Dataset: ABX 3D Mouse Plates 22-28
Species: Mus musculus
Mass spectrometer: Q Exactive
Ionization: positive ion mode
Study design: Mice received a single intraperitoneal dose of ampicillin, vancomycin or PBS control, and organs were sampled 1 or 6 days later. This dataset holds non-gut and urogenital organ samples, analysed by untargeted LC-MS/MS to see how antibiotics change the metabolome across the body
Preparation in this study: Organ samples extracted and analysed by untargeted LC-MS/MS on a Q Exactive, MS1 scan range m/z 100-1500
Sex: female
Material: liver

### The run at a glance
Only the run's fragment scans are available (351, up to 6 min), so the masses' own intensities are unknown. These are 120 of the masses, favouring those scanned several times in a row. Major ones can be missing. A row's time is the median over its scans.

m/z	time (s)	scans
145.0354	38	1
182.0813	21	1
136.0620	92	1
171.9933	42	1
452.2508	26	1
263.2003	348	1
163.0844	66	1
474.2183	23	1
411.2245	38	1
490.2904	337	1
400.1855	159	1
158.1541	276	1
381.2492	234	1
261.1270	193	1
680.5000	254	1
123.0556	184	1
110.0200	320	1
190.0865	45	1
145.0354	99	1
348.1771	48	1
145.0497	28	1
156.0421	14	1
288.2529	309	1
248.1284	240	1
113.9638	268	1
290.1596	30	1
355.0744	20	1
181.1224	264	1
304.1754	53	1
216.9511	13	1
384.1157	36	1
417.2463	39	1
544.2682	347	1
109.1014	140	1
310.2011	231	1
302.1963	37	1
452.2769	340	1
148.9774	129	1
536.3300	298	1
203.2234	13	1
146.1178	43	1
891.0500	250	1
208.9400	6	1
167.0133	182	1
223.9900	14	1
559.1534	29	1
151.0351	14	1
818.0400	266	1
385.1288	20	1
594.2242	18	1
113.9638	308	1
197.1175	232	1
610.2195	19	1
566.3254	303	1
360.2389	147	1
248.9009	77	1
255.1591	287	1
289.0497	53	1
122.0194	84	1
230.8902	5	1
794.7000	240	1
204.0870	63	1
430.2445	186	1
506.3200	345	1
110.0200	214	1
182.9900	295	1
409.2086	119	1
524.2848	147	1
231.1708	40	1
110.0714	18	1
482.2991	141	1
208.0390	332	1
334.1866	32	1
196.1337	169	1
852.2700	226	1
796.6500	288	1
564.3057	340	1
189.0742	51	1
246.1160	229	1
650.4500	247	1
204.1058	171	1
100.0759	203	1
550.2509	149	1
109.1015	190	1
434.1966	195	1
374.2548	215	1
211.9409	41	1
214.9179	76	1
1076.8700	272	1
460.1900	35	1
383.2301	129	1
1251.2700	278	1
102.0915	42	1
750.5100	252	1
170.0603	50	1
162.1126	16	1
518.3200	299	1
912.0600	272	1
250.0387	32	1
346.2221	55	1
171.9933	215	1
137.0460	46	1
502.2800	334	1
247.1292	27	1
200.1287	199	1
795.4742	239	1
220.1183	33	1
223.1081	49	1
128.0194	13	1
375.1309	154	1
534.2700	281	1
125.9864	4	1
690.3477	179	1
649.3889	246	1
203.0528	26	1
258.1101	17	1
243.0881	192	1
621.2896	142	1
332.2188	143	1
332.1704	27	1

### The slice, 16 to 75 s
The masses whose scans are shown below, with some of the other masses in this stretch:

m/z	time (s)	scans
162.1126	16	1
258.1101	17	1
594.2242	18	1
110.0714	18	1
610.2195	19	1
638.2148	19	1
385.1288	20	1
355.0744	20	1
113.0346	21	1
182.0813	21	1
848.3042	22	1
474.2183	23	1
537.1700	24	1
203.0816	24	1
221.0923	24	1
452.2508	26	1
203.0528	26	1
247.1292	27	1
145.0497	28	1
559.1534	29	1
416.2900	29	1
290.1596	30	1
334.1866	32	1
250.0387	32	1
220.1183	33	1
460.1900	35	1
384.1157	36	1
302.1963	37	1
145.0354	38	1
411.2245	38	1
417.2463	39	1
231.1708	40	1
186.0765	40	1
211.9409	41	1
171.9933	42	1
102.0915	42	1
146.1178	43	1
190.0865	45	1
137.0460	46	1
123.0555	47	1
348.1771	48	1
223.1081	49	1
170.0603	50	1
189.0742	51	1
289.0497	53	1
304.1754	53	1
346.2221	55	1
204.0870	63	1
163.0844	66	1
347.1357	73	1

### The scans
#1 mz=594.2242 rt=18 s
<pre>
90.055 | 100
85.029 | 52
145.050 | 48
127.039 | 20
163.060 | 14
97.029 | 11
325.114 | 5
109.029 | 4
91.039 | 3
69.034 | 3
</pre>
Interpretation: The ion is C21H40NO18+.
Annotated peaks: m/z 85.029 C4H5O2+; m/z 97.029 C5H5O2+; m/z 109.029 C6H5O2+; m/z 127.039 C6H7O3+; m/z 145.050 C6H9O4+; m/z 163.060 C6H11O5+; m/z 325.114 C12H21O10+

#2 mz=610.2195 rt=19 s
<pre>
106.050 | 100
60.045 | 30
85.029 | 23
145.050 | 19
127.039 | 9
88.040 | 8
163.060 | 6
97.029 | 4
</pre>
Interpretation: Formula candidates: C21H40NO19+ 0.88. If C21H40NO19+: assigned product ions: 163.060 C6H11O5+, 145.050 C6H9O4+, 127.039 C6H7O3+, 106.050 C3H8NO3+, 97.029 C5H5O2+, 88.040 C3H6NO2+, 85.029 C4H5O2+, 60.045 C2H6NO+.

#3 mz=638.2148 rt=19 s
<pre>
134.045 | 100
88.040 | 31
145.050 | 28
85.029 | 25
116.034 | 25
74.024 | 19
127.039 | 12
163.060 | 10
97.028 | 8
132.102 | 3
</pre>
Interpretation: Small ions: 163.060 C6H11O5+, 145.050 C6H9O4+, 127.039 C6H7O3+, 116.034 C4H6NO3+, 97.028 C5H5O2+, 88.040 C3H6NO2+, 85.029 C4H5O2+, 74.024 C2H4NO2+.

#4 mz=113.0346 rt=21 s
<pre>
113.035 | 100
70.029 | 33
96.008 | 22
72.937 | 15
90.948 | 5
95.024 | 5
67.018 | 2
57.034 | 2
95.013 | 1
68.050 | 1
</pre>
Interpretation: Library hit: Uracil; C4H4N2O2; [M+H]+; O=c1cc[nH]c(=O)[nH]1.
Annotated peaks: m/z 70.029 C3H4NO+ loss of HNCO; m/z 95.024 C4H3N2O+ loss of H2O; m/z 96.008 C4H2NO2+ loss of NH3; m/z 113.035 C4H5N2O2+ (precursor)

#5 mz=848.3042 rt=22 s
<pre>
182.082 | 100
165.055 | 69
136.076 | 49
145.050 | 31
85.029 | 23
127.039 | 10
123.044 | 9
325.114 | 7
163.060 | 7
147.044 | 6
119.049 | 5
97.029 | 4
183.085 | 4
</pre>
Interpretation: Small ions: 163.060 C6H11O5+, 145.050 C6H9O4+, 136.076 C8H10NO+, 127.039 C6H7O3+, 123.044 C7H7O2+, 85.029 C4H5O2+.

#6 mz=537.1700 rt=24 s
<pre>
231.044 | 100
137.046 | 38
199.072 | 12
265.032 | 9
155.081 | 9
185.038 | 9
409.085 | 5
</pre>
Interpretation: The ion is C20H25N8O10+. Another ion of the same compound would help confirm this.
Annotated peaks: m/z 137.046 C5H5N4O+; m/z 155.081 C7H11N2O2+; m/z 199.072 C8H11N2O4+; m/z 265.032 C8H5N6O5+; m/z 409.085 C13H13N8O8+ loss of C7H12O2

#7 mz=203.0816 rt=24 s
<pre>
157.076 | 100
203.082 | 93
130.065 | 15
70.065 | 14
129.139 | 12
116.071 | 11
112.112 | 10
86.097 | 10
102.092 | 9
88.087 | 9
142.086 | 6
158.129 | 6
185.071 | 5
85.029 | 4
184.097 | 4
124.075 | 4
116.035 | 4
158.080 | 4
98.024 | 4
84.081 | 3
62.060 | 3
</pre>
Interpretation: The ion is C11H11N2O2+.
Annotated peaks: m/z 85.029 C4H5O2+ loss of C7H6N2; m/z 130.065 C9H8N+ loss of C2H3NO2; m/z 157.076 C10H9N2+ loss of CH2O2; m/z 185.071 C11H9N2O+ loss of H2O; m/z 203.082 C11H11N2O2+ (precursor)
Candidates for C11H10N2O2 [M+H]+, with the chance of each: Imino-tryptophan, N=C(Cc1c[nH]c2ccccc12)C(=O)O 7%; 1,2,3,6-tetrahydropyrrolo[3,2-e]indole-2-carboxylic acid, O=C(O)C1Cc2c(ccc3[nH]ccc23)N1 5%; not listed 88%

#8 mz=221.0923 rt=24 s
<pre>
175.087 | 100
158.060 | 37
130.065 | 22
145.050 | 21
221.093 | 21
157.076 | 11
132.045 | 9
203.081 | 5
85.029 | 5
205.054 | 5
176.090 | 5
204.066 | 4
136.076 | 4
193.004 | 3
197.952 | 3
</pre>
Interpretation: [M+H]+ of C11H12N2O3; best candidate, uncertain: Oxindolylalanine, NC(CC1C(=O)Nc2ccccc21)C(=O)O.
Annotated peaks: m/z 85.029 C4H5O2+ loss of C7H8N2O; m/z 130.065 C9H8N+ loss of C2H5NO3; m/z 132.045 C8H6NO+ loss of C3H7NO2; m/z 157.076 C10H9N2+ loss of CH2O2 + H2O; m/z 158.060 C10H8NO+ loss of CH5NO2; m/z 175.087 C10H11N2O+ loss of CH2O2; m/z 203.081 C11H11N2O2+ loss of H2O; m/z 204.066 C11H10NO3+ loss of NH3; m/z 221.093 C11H13N2O3+ (precursor)
Candidates for C11H12N2O3 [M+H]+, with the chance of each: Oxindolylalanine, NC(CC1C(=O)Nc2ccccc21)C(=O)O 63%; O=C(O)C1CC2c3ccccc3NOC2N1 4%; 2-(3-amino-2-oxo-3,4-dihydro-1H-quinolin-4-yl)acetic acid, NC1C(=O)Nc2ccccc2C1CC(=O)O 4%; O=C(O)C1CC2(O)c3ccccc3NC2N1 3%; not listed 26%

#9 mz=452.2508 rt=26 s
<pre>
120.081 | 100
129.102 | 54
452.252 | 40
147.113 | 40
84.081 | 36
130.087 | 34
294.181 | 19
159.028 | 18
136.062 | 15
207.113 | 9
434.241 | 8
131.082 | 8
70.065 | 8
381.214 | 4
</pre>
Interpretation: C21H34N5O6+; most likely C21H33N5O6 as [M+H]+. No structure assigned.
Annotated peaks: m/z 70.065 C4H8N+; m/z 84.081 C5H10N+; m/z 120.081 C8H10N+; m/z 129.102 C6H13N2O+; m/z 130.087 C6H12NO2+; m/z 131.082 C5H11N2O2+; m/z 136.062 C5H6N5+; m/z 147.113 C6H15N2O2+; m/z 159.028 C4H5N3O4+•; m/z 207.113 C11H15N2O2+; m/z 294.181 C15H24N3O3+ loss of C6H10N2O3; m/z 381.214 C18H29N4O5+ loss of C3H5NO; m/z 434.241 C21H32N5O5+ loss of H2O; m/z 452.252 C21H34N5O6+ (precursor)
Candidates for C21H33N5O6 [M+H]+, with the chance of each: CC(N)C(=O)NC(CO)C(=O)NC(Cc1ccccc1)C(=O)NC(CCCCN)C(=O)O (in silico) 22%; not listed 78%

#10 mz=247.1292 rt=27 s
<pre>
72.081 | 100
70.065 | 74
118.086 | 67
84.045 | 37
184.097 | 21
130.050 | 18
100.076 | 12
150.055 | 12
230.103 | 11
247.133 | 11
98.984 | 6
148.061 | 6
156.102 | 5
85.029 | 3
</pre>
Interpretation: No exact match. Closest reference: gamma-Glutamylleucine, CC(C)CC(N=C(O)CCC(N)C(=O)O)C(=O)O ([M+H]+ 261.1445), shifted by -14.0157 (-CH2). (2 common, 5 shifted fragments) Ion C10H19N2O5+, neutral C10H18N2O5. The link is tentative.
Annotated peaks: m/z 72.081 C4H10N+ loss of C6H9NO5; m/z 84.045 C4H6NO+ loss of C6H13NO4; m/z 118.086 C5H12NO2+ loss of C5H7NO3; m/z 130.050 C5H8NO3+ loss of C5H11NO2; m/z 156.102 C8H14NO2+ loss of C2H5NO3; m/z 184.097 C9H14NO3+ loss of CH5NO2; m/z 230.103 C10H16NO5+ loss of NH3

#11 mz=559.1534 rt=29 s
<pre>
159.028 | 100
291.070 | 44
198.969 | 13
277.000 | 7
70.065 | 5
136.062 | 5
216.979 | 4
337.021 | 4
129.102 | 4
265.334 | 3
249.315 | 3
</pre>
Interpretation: The ion is C20H24N8NaO10+.
Annotated peaks: m/z 70.065 C4H8N+; m/z 136.062 C5H6N5+; m/z 159.028 C5H4N4NaO+

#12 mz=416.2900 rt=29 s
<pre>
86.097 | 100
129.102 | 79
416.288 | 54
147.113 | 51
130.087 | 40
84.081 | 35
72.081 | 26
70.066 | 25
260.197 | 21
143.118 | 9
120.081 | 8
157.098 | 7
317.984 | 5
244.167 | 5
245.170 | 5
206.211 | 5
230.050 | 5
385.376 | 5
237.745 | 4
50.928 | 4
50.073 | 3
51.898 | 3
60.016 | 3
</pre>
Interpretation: Small ions: 157.098 C7H13N2O2+, 147.113 C6H15N2O2+, 143.118 C7H15N2O+, 130.087 C6H12NO2+, 129.102 C6H13N2O+, 120.081 C8H10N+, 86.097 C5H12N+, 84.081 C5H10N+, 72.081 C4H10N+, 70.066 C4H8N+. Formula candidates: C24H38N3O3+ 0.09.

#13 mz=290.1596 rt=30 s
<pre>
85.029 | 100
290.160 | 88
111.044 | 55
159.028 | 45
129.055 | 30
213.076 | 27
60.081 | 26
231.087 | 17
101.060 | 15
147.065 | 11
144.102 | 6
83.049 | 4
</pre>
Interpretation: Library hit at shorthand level: CAR 6:1;O2 | C13H23NO6 | [M+H]+.
Annotated peaks: m/z 60.081 C3H10N+; m/z 83.049 C5H7O+; m/z 85.029 C4H5O2+; m/z 101.060 C5H9O2+ loss of C8H15NO4; m/z 111.044 C6H7O2+ loss of C7H17NO4; m/z 129.055 C6H9O3+ loss of C7H15NO3; m/z 144.102 C7H14NO2+ loss of C6H10O4; m/z 213.076 C10H13O5+; m/z 231.087 C10H15O6+ loss of C3H9N; m/z 290.160 C13H24NO6+ (precursor)

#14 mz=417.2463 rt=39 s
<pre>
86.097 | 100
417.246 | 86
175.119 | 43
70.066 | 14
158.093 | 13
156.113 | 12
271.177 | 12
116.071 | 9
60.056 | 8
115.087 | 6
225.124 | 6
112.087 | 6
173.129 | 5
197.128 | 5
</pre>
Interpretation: C17H33N6O6+; most likely C17H32N6O6 as [M+H]+. No structure assigned.
Annotated peaks: m/z 70.066 C4H8N+; m/z 86.097 C5H12N+; m/z 112.087 C5H10N3+; m/z 115.087 C5H11N2O+; m/z 116.071 C5H10NO2+; m/z 156.113 C7H14N3O+; m/z 158.093 C6H12N3O2+; m/z 173.129 C8H17N2O2+; m/z 175.119 C6H15N4O2+; m/z 197.128 C10H17N2O2+; m/z 225.124 C11H17N2O3+ loss of C6H16N4O3; m/z 271.177 C12H23N4O3+ loss of C5H10N2O3; m/z 417.246 C17H33N6O6+ (precursor)

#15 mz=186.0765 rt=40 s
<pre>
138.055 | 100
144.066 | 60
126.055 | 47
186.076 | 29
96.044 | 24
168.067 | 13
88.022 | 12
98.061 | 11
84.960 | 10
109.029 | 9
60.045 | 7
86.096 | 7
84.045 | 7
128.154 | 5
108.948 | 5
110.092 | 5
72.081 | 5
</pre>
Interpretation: The ion is C8H12NO4+. Likely class: Organooxygen compounds.
Annotated peaks: m/z 60.045 C2H6NO+ loss of C6H6O3; m/z 72.081 C4H10N+ loss of C4H2O4; m/z 84.045 C4H6NO+ loss of C4H6O3; m/z 86.096 C5H12N+ loss of C3O4; m/z 96.044 C5H6NO+ loss of C3H6O3; m/z 98.061 C5H8NO+ loss of C3H4O3; m/z 109.029 C6H5O2+ loss of C2H7NO2; m/z 126.055 C6H8NO2+ loss of C2H4O2; m/z 138.055 C7H8NO2+ loss of CH4O2; m/z 144.066 C6H10NO3+ loss of C2H2O; m/z 168.067 C8H10NO3+ loss of H2O; m/z 186.076 C8H12NO4+ (precursor)

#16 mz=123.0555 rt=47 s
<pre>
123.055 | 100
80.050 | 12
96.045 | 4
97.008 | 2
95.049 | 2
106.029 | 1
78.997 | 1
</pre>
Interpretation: Nicotinamide, NC(=O)c1cccnc1; C6H6N2O, [M+H]+. No standard was run. Likely class: Pyridines and derivatives.
Annotated peaks: m/z 80.050 C5H6N+ loss of HNCO; m/z 96.045 C5H6NO+ loss of HCN; m/z 106.029 C6H4NO+ loss of NH3; m/z 123.055 C6H7N2O+ (precursor)
Candidates for C6H6N2O [M+H]+, with the chance of each: Nicotinamide, NC(=O)c1cccnc1 90%; not listed 10%

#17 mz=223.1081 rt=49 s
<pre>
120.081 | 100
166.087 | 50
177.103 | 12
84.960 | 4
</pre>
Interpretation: Glycyl-phenylalanine, NCC(=O)NC(Cc1ccccc1)C(=O)O or a close isomer (C11H14N2O3, [M+H]+).
Annotated peaks: m/z 120.081 C8H10N+ loss of C3H5NO3; m/z 166.087 C9H12NO2+ loss of C2H3NO; m/z 177.103 C10H13N2O+ loss of CH2O2

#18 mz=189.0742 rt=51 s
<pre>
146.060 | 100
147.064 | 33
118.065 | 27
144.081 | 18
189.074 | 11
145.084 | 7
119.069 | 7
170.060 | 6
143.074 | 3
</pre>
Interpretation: Not annotated.

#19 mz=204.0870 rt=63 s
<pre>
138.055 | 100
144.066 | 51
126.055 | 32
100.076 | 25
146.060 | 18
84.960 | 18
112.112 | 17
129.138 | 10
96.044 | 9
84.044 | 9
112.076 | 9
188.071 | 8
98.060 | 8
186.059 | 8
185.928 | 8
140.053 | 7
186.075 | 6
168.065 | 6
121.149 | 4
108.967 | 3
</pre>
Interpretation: The ion is C8H14NO5+.
Annotated peaks: m/z 84.044 C4H6NO+ loss of C4H8O4; m/z 96.044 C5H6NO+ loss of C3H8O4; m/z 98.060 C5H8NO+ loss of C3H6O4; m/z 100.076 C5H10NO+ loss of C3H4O4; m/z 112.076 C6H10NO+ loss of C2H4O4; m/z 126.055 C6H8NO2+ loss of C2H6O3; m/z 138.055 C7H8NO2+; m/z 144.066 C6H10NO3+ loss of C2H4O2; m/z 168.065 C8H10NO3+ loss of 2 H2O

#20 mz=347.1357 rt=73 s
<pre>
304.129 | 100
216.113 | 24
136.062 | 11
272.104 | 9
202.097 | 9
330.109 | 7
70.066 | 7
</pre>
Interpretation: The ion is C16H19N4O5+.
Annotated peaks: m/z 70.066 C4H8N+; m/z 202.097 C11H12N3O+ loss of C5H7NO4; m/z 216.113 C12H14N3O+ loss of C4H5NO4; m/z 272.104 C14H14N3O3+ loss of C2H5NO2; m/z 304.129 C15H18N3O4+ loss of HNCO; m/z 330.109 C16H16N3O5+ loss of NH3

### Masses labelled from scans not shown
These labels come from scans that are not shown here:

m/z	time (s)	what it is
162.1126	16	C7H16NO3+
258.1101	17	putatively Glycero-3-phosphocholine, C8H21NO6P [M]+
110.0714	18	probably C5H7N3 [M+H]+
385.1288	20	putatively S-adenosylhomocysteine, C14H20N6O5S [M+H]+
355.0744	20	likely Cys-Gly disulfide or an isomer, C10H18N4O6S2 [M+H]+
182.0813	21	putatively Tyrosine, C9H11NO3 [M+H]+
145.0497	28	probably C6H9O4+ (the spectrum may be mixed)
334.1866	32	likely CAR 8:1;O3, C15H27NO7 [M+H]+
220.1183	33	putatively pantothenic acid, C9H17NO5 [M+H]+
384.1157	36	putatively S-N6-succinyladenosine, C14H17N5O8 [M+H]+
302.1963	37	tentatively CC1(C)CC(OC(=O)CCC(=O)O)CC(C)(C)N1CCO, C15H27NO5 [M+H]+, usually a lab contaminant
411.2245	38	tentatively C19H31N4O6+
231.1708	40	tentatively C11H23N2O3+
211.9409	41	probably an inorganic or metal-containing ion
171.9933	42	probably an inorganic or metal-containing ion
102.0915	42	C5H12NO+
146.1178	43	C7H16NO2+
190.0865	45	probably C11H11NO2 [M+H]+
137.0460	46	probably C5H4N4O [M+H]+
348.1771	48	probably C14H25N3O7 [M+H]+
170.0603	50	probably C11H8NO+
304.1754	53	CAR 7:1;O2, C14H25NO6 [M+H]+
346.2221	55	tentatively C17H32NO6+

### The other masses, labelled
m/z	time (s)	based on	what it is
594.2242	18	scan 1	C21H40NO18+
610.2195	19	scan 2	unlabelled
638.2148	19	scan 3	unlabelled
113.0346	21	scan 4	putatively Uracil, C4H4N2O2 [M+H]+
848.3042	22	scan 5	unlabelled
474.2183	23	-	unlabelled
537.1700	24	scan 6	probably C20H25N8O10+
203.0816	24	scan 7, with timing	probably [M+H-H2O]+ of the molecule that gives 221.0923 (tentatively Oxindolylalanine)
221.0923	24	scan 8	tentatively Oxindolylalanine, C11H12N2O3 [M+H]+
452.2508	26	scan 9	probably C21H33N5O6 [M+H]+
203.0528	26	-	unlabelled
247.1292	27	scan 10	probably C10H18N2O5 [M+H]+
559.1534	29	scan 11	C20H24N8NaO10+
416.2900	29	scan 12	unlabelled
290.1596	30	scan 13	putatively CAR 6:1;O2, C13H23NO6 [M+H]+
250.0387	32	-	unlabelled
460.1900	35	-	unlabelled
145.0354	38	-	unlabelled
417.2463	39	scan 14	probably C17H32N6O6 [M+H]+
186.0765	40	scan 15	C8H12NO4+
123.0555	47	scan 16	Nicotinamide, C6H6N2O [M+H]+
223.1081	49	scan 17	Glycyl-phenylalanine or an isomer, C11H14N2O3 [M+H]+
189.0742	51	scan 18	unlabelled
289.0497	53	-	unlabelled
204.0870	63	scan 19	C8H14NO5+
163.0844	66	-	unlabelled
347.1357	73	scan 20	C16H19N4O5+

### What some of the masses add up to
- At 24 s, 2 masses probably come from one molecule, tentatively Oxindolylalanine (C11H12N2O3): 221.0923 [M+H]+ and 203.0816 [M+H-H2O]+.